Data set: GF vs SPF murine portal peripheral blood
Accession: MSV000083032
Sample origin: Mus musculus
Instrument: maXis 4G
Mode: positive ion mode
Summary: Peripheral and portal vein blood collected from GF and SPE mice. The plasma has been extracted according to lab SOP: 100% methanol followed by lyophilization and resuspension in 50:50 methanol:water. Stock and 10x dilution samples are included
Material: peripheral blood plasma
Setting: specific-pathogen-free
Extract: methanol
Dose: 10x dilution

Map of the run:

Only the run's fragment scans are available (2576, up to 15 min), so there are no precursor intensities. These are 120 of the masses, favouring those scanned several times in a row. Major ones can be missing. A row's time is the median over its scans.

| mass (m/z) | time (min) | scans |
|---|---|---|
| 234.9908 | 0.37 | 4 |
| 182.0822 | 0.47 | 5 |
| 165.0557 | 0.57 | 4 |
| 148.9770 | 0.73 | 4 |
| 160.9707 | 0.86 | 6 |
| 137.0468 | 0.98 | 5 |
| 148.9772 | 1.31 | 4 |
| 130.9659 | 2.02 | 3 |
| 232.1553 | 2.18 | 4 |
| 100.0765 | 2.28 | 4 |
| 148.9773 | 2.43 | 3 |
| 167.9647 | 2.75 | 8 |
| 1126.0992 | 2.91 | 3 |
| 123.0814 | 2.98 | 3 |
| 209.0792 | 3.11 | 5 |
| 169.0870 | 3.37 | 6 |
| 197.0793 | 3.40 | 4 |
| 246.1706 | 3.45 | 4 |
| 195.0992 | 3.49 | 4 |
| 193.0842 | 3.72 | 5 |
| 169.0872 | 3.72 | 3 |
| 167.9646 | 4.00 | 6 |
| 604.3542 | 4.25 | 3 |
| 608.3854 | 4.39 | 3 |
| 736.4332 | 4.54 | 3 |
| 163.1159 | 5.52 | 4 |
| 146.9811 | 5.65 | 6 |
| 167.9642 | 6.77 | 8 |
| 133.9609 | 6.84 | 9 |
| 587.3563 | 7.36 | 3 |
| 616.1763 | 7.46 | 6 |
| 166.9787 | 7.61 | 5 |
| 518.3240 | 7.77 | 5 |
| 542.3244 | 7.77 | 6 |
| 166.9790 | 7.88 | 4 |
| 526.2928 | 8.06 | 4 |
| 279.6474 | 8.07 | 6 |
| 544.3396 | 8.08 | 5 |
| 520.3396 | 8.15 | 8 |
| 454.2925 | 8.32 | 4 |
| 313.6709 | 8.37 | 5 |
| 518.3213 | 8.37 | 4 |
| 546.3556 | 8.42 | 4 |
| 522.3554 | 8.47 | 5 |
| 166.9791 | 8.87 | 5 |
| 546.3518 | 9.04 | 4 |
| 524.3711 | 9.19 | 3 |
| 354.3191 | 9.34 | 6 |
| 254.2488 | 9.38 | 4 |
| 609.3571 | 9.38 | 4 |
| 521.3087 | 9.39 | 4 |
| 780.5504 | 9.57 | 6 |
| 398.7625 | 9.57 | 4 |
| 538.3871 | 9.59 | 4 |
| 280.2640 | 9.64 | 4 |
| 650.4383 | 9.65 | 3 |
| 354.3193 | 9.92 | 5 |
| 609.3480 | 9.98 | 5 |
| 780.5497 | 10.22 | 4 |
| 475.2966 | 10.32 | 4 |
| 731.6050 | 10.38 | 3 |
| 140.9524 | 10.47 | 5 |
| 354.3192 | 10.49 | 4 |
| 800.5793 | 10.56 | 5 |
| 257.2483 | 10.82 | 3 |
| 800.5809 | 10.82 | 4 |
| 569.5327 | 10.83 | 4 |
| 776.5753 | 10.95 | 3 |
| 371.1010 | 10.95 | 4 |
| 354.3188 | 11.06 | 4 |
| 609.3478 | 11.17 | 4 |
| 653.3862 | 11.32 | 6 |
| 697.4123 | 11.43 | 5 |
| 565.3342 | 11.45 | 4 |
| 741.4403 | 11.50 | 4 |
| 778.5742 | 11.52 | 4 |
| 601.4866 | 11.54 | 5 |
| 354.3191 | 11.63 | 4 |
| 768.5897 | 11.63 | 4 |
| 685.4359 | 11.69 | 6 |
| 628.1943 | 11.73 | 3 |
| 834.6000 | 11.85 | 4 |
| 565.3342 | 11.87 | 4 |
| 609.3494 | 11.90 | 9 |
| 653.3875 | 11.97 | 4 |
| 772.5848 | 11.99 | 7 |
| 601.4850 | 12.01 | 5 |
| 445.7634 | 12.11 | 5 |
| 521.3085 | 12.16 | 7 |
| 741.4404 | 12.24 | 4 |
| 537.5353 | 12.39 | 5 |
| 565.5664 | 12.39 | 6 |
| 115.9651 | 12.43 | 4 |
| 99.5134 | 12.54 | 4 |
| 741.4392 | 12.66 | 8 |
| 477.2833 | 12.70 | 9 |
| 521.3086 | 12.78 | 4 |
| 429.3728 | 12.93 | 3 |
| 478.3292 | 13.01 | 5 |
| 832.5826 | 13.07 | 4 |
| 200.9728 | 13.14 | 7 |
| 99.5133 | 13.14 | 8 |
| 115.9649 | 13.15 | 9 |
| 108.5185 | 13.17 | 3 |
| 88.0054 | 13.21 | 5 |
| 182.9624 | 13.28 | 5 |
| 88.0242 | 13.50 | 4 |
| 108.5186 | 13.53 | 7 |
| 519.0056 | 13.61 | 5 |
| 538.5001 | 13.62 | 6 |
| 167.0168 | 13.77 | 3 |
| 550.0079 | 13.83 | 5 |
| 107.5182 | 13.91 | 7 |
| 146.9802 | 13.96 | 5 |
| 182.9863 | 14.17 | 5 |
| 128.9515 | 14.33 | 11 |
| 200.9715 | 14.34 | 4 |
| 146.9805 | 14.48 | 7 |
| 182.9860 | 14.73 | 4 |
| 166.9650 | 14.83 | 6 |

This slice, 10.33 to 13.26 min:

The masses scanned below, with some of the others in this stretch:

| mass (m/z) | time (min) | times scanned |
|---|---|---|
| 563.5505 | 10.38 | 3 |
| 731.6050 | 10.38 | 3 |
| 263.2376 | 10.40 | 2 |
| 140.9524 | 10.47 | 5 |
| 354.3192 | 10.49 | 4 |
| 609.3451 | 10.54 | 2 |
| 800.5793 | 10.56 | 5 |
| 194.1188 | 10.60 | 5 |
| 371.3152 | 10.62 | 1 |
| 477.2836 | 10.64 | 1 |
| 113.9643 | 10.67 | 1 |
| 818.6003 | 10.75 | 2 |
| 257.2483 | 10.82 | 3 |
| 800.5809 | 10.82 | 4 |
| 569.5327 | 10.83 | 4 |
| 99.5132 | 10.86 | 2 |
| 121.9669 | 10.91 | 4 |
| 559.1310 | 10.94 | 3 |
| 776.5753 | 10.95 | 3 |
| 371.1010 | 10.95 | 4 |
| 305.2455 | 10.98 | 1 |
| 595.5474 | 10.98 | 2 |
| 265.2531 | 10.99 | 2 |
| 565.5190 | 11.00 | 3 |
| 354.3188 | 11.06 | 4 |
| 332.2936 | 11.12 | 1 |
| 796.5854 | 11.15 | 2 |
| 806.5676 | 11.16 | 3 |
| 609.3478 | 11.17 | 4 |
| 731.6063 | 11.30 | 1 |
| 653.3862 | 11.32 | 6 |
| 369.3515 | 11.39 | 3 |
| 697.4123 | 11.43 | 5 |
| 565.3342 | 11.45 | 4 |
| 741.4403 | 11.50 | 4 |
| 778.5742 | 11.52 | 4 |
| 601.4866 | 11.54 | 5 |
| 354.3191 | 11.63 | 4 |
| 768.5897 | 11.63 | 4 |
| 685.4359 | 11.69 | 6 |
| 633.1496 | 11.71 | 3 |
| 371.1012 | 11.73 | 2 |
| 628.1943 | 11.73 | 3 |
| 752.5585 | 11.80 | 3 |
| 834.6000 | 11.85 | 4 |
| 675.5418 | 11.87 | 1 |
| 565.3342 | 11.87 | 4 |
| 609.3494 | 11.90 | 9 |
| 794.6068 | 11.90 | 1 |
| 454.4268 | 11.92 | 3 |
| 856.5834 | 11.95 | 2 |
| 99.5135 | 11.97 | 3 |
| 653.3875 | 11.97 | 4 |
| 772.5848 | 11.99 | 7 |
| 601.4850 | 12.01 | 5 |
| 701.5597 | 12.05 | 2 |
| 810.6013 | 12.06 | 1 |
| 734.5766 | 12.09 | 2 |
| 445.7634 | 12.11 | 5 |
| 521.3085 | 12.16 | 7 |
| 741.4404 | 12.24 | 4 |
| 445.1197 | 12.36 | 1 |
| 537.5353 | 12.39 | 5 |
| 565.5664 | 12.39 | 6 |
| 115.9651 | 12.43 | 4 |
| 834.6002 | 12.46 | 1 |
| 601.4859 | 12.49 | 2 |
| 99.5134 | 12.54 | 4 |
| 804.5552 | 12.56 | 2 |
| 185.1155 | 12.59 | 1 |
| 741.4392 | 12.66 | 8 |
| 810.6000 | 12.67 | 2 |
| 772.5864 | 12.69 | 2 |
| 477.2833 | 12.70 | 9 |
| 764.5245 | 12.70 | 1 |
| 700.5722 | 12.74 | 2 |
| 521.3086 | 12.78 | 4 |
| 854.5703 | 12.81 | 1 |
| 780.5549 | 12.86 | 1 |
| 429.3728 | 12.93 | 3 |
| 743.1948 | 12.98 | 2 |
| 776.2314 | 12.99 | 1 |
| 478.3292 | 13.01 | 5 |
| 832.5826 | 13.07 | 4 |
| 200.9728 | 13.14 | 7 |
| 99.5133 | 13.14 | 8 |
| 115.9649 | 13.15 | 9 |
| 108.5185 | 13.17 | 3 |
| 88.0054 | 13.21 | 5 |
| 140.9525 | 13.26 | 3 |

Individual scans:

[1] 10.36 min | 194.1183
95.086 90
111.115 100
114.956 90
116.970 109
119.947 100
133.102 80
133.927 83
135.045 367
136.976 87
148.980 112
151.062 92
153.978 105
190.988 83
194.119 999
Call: Best ion formula, uncertain: C11H16NO2+. A better scan would help confirm this.

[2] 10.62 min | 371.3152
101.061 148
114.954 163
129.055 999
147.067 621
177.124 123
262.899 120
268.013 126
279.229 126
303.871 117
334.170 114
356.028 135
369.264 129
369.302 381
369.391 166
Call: Ion formula C22H43O4+; adduct and structure open.

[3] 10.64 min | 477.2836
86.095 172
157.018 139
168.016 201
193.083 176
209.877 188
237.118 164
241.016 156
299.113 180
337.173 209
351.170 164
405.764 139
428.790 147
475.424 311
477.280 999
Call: Not annotated.

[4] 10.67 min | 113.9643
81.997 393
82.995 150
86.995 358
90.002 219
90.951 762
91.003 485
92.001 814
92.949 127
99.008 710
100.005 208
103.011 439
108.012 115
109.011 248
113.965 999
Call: Unknown.

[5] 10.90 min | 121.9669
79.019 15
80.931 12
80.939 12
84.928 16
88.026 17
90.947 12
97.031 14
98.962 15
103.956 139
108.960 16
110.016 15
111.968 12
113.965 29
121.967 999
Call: Likely inorganic or metal-containing ion.

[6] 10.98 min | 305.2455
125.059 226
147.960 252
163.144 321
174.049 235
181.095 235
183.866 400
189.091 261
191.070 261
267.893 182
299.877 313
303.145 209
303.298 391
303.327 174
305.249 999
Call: Ion formula C18H34NaO2+; adduct and structure open. Another ion of the same compound would help confirm this.

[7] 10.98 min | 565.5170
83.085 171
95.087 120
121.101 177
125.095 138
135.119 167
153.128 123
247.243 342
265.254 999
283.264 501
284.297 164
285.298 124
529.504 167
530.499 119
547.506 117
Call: Ion formula C36H69O4+; adduct and structure open.
Peak assignments: m/z 529.504 C36H65O2+ loss of 2 H2O; m/z 283.264 C18H35O2+; m/z 265.254 C18H33O+; m/z 247.243 C18H31+; m/z 153.128 C10H17O+; m/z 135.119 C10H15+; m/z 121.101 C9H13+; m/z 95.087 C7H11+; m/z 83.085 C6H11+

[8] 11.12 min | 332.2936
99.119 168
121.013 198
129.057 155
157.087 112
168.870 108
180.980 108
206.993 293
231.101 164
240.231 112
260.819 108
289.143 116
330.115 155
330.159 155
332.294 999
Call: Best ion formula, uncertain: C20H39NNaO+. Another ion of the same compound would help confirm this.

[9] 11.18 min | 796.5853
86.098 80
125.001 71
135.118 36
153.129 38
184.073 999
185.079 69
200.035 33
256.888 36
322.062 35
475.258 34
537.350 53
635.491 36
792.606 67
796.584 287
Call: Ion formula C45H83NO8P+; adduct and structure open.

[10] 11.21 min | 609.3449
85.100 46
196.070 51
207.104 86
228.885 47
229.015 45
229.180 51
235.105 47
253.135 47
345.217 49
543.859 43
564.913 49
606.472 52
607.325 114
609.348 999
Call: No confident match or formula.

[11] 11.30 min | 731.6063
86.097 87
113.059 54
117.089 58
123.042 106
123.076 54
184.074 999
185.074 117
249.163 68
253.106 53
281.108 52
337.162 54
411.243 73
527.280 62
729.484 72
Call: Ion formula C41H84N2O6P+; adduct and structure open. Class: Sphingolipids.
Peak assignments: m/z 184.074 C5H15NO4P+; m/z 123.076 C3H11N2O3+; m/z 86.097 C5H12N+

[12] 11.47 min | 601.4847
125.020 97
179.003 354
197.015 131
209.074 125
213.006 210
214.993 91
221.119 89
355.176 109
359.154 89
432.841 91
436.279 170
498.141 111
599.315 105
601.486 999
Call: Not annotated.

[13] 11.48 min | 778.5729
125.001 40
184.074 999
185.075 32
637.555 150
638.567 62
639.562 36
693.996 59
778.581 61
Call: Ion formula C45H81NO7P+; adduct and structure open.
Peak assignments: m/z 778.581 C45H81NO7P+ precursor; m/z 638.567 C39H77NO3P+; m/z 184.074 C5H15NO4P+

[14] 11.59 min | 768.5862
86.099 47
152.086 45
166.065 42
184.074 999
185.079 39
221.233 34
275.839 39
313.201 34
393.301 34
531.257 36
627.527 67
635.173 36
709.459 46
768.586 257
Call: Level 3: PC O-36:4 | C44H82NO7P | [M+H]+.
Peak assignments: m/z 768.586 C44H83NO7P+ precursor; m/z 184.074 C5H15NO4P+

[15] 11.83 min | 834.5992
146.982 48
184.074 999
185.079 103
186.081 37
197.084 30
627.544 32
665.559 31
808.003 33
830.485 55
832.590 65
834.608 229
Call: Lipid PC 40:6 (C48H84NO8P, [M+H]+); chains and positions are not fixed.
Peak assignments: m/z 834.608 C48H85NO8P+ precursor; m/z 184.074 C5H15NO4P+

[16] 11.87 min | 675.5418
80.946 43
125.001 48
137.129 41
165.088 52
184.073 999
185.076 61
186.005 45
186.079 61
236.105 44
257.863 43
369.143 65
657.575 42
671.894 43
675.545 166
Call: Level 3: SM 32:1;O2 | C37H75N2O6P | [M+H]+.
Peak assignments: m/z 675.545 C37H76N2O6P+ precursor; m/z 236.105 C9H19NO4P+; m/z 125.001 C2H6O4P+

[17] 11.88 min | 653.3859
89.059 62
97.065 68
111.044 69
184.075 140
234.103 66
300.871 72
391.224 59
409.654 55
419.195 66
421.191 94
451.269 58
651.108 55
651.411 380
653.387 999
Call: Unassigned.

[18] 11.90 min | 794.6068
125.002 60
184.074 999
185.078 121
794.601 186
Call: Ion C46H85NO7P+, likely [M+H]+ of C46H84NO7P; structure open. Class: Glycerophospholipids.
Peak assignments: m/z 184.074 C5H15NO4P+

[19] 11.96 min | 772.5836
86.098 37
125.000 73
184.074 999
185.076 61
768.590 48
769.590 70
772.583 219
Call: Ion formula C43H83NO8P+; adduct and structure open. Class: Glycerophospholipids.
Peak assignments: m/z 772.583 C43H83NO8P+ precursor; m/z 184.074 C5H15NO4P+; m/z 125.000 C2H6O4P+

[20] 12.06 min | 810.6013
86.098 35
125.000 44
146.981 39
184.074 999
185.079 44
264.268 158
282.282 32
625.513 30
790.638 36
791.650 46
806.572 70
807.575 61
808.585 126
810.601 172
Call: Ion C46H85NO8P+, likely [M+H]+ of C46H84NO8P; structure open. Class: Glycerophospholipids. A better scan would help confirm this.
Peak assignments: m/z 810.601 C46H85NO8P+ precursor; m/z 184.074 C5H15NO4P+; m/z 125.000 C2H6O4P+

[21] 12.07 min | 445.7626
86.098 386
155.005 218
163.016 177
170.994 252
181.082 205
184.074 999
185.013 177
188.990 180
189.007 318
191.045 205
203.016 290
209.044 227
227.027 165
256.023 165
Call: Not annotated.

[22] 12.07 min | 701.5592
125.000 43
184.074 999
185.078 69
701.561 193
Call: SM 34:2;O2, C39H77N2O6P, [M+H]+; sphingomyelin by its class-specific fragments.
Peak assignments: m/z 701.561 C39H78N2O6P+ precursor; m/z 184.074 C5H15NO4P+

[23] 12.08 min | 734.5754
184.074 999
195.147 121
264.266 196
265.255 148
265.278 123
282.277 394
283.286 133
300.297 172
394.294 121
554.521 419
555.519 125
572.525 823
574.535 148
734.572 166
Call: Neutral losses: C6H10O5 to 572.525.

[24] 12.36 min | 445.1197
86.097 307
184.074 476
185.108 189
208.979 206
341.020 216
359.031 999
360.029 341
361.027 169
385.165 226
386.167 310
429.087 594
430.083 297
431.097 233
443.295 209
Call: No confident match or formula.

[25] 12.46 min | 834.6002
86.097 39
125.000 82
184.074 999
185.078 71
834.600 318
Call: Lipid PC 40:6 (C48H84NO8P, [M+H]+); chains and positions are not fixed.
Peak assignments: m/z 834.600 C48H85NO8P+ precursor; m/z 184.074 C5H15NO4P+; m/z 125.000 C2H6O4P+

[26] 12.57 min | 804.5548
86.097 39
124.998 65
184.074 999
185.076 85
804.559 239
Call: Level 3: PC 38:7 | C46H78NO8P | [M+H]+.
Peak assignments: m/z 804.559 C46H79NO8P+ precursor; m/z 184.074 C5H15NO4P+

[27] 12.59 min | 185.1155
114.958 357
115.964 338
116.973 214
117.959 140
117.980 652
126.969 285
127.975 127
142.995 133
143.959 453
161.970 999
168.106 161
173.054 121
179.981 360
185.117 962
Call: Likely inorganic or metal-containing ion. A better scan would help confirm this.

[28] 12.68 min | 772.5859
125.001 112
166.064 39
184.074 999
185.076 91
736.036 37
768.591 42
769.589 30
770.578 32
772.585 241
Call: Ion formula C43H83NO8P+; adduct and structure open. Class: Glycerophospholipids. A better scan would help confirm this.
Peak assignments: m/z 772.585 C43H83NO8P+ precursor; m/z 184.074 C5H15NO4P+; m/z 125.001 C2H6O4P+

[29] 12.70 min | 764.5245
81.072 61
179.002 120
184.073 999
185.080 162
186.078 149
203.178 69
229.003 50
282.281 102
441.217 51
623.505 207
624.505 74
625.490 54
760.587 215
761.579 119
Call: Ion formula C43H75NO8P+; adduct and structure open. Class: Glycerophospholipids.
Peak assignments: m/z 625.490 C40H65O5+; m/z 624.505 C40H66NO4+; m/z 282.281 C18H36NO+

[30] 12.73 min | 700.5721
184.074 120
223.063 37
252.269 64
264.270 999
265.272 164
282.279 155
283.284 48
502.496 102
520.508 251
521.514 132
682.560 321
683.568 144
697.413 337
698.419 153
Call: HexCer 18:1;O2/16:0, C40H77NO8, [M+H]+; hexosylceramide by its class-specific fragments.
Peak assignments: m/z 521.514 C38H65+; m/z 264.270 C18H34N+; m/z 252.269 C17H34N+

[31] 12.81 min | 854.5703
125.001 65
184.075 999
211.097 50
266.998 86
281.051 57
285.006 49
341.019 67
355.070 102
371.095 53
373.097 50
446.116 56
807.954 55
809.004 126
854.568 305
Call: Level 3: PC 42:10 | C50H80NO8P | [M+H]+. Only the total of carbons and double bonds is known.
Peak assignments: m/z 854.568 C50H81NO8P+ precursor; m/z 371.095 C23H15O5+; m/z 211.097 C11H15O4+; m/z 184.075 C5H15NO4P+; m/z 125.001 C2H6O4P+

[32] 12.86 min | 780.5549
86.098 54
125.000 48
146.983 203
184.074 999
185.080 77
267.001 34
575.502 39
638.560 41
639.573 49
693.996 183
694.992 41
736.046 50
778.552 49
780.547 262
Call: Ion C44H79NO8P+, likely [M+H]+ of C44H78NO8P; structure open. Class: Glycerophospholipids.
Peak assignments: m/z 639.573 C43H75O3+; m/z 184.074 C5H15NO4P+; m/z 125.000 C2H6O4P+; m/z 86.098 C5H12N+

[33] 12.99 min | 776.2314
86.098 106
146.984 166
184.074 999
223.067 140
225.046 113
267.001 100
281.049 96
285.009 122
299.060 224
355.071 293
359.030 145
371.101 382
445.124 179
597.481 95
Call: Likely siloxane background ion.

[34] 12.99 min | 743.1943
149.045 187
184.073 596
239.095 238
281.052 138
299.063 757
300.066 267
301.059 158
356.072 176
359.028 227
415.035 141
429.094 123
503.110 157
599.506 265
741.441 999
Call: No confident match or formula.

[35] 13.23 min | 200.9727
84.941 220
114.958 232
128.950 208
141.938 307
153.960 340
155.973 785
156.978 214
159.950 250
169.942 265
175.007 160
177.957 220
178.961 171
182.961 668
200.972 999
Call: Likely inorganic or metal-containing ion.

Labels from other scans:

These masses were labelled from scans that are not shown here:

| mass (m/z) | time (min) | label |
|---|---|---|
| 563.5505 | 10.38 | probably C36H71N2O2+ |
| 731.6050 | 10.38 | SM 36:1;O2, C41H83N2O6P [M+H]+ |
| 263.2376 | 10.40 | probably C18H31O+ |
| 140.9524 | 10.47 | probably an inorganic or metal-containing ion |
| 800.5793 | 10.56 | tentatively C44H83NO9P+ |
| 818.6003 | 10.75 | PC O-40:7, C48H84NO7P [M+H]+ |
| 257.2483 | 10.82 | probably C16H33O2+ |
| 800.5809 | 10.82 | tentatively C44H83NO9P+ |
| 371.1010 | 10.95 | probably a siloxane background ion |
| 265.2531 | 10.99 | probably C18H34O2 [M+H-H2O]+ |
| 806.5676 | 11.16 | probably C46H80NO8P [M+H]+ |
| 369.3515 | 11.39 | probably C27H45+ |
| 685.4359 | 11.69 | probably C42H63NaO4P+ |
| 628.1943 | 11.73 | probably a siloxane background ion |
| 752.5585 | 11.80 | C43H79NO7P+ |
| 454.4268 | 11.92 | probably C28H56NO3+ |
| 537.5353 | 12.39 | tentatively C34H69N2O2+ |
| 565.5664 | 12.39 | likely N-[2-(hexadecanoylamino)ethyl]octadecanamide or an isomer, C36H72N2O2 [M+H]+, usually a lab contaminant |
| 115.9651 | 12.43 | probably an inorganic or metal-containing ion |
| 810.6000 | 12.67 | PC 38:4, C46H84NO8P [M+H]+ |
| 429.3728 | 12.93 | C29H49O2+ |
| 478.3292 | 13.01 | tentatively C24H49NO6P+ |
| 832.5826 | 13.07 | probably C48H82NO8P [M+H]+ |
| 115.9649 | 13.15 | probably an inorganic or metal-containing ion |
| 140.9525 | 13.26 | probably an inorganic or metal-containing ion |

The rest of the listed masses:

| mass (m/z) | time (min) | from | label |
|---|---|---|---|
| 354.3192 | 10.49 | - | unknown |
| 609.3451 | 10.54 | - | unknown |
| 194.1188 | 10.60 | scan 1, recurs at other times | tentatively C11H16NO2+ (perhaps background, or a peak's tail) |
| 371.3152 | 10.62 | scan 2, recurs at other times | probably C22H43O4+ (perhaps background, or a peak's tail) |
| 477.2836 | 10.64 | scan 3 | unknown |
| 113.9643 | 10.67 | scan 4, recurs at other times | unknown (perhaps background, or a peak's tail) |
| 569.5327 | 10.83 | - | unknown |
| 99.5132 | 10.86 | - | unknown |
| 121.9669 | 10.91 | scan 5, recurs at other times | probably an inorganic or metal-containing ion (perhaps background, or a peak's tail) |
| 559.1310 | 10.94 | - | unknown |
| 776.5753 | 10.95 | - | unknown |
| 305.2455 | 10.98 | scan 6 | probably C18H34NaO2+ |
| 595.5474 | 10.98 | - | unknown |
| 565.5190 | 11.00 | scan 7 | C36H69O4+ |
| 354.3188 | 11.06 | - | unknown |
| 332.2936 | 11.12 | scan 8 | tentatively C20H39NNaO+ |
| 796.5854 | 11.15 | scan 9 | probably C45H83NO8P+ |
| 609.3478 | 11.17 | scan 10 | unknown |
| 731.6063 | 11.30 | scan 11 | C41H84N2O6P+ |
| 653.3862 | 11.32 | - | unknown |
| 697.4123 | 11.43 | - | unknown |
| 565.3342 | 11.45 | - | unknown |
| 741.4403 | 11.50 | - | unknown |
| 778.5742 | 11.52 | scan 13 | C45H81NO7P+ |
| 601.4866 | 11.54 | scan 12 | unknown |
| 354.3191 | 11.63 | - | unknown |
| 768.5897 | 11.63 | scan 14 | PC O-36:4, C44H82NO7P [M+H]+ |
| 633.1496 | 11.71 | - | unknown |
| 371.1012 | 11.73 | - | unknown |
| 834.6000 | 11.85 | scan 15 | PC 40:6, C48H84NO8P [M+H]+ |
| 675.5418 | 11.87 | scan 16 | SM 32:1;O2, C37H75N2O6P [M+H]+ |
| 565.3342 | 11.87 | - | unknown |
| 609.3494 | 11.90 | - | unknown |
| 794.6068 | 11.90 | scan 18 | probably C46H84NO7P [M+H]+ |
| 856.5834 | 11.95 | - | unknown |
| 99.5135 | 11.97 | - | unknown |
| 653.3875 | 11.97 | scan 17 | unknown |
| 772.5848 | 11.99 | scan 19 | C43H83NO8P+ |
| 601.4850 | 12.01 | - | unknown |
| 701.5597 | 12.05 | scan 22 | SM 34:2;O2, C39H77N2O6P [M+H]+ |
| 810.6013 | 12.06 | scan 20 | probably C46H84NO8P [M+H]+ |
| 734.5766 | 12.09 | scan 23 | unknown |
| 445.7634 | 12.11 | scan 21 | unknown |
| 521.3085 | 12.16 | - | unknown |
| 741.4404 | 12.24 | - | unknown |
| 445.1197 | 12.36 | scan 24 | unknown |
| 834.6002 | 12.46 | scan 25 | PC 40:6, C48H84NO8P [M+H]+ |
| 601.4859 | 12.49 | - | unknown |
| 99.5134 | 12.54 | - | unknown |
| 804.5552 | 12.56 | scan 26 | PC 38:7, C46H78NO8P [M+H]+ |
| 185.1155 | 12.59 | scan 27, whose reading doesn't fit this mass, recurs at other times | unknown (perhaps background, or a peak's tail) |
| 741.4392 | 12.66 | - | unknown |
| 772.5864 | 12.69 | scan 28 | probably C43H83NO8P+ |
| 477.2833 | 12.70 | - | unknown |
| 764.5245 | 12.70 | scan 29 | C43H75NO8P+ |
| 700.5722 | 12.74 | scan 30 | HexCer 18:1;O2/16:0, C40H77NO8 [M+H]+ |
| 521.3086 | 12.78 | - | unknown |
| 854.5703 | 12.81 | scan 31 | PC 42:10, C50H80NO8P [M+H]+ |
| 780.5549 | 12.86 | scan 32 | probably C44H78NO8P [M+H]+ |
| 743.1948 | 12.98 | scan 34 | unknown |
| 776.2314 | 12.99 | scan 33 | probably a siloxane background ion |
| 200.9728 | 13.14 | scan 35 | probably an inorganic or metal-containing ion |
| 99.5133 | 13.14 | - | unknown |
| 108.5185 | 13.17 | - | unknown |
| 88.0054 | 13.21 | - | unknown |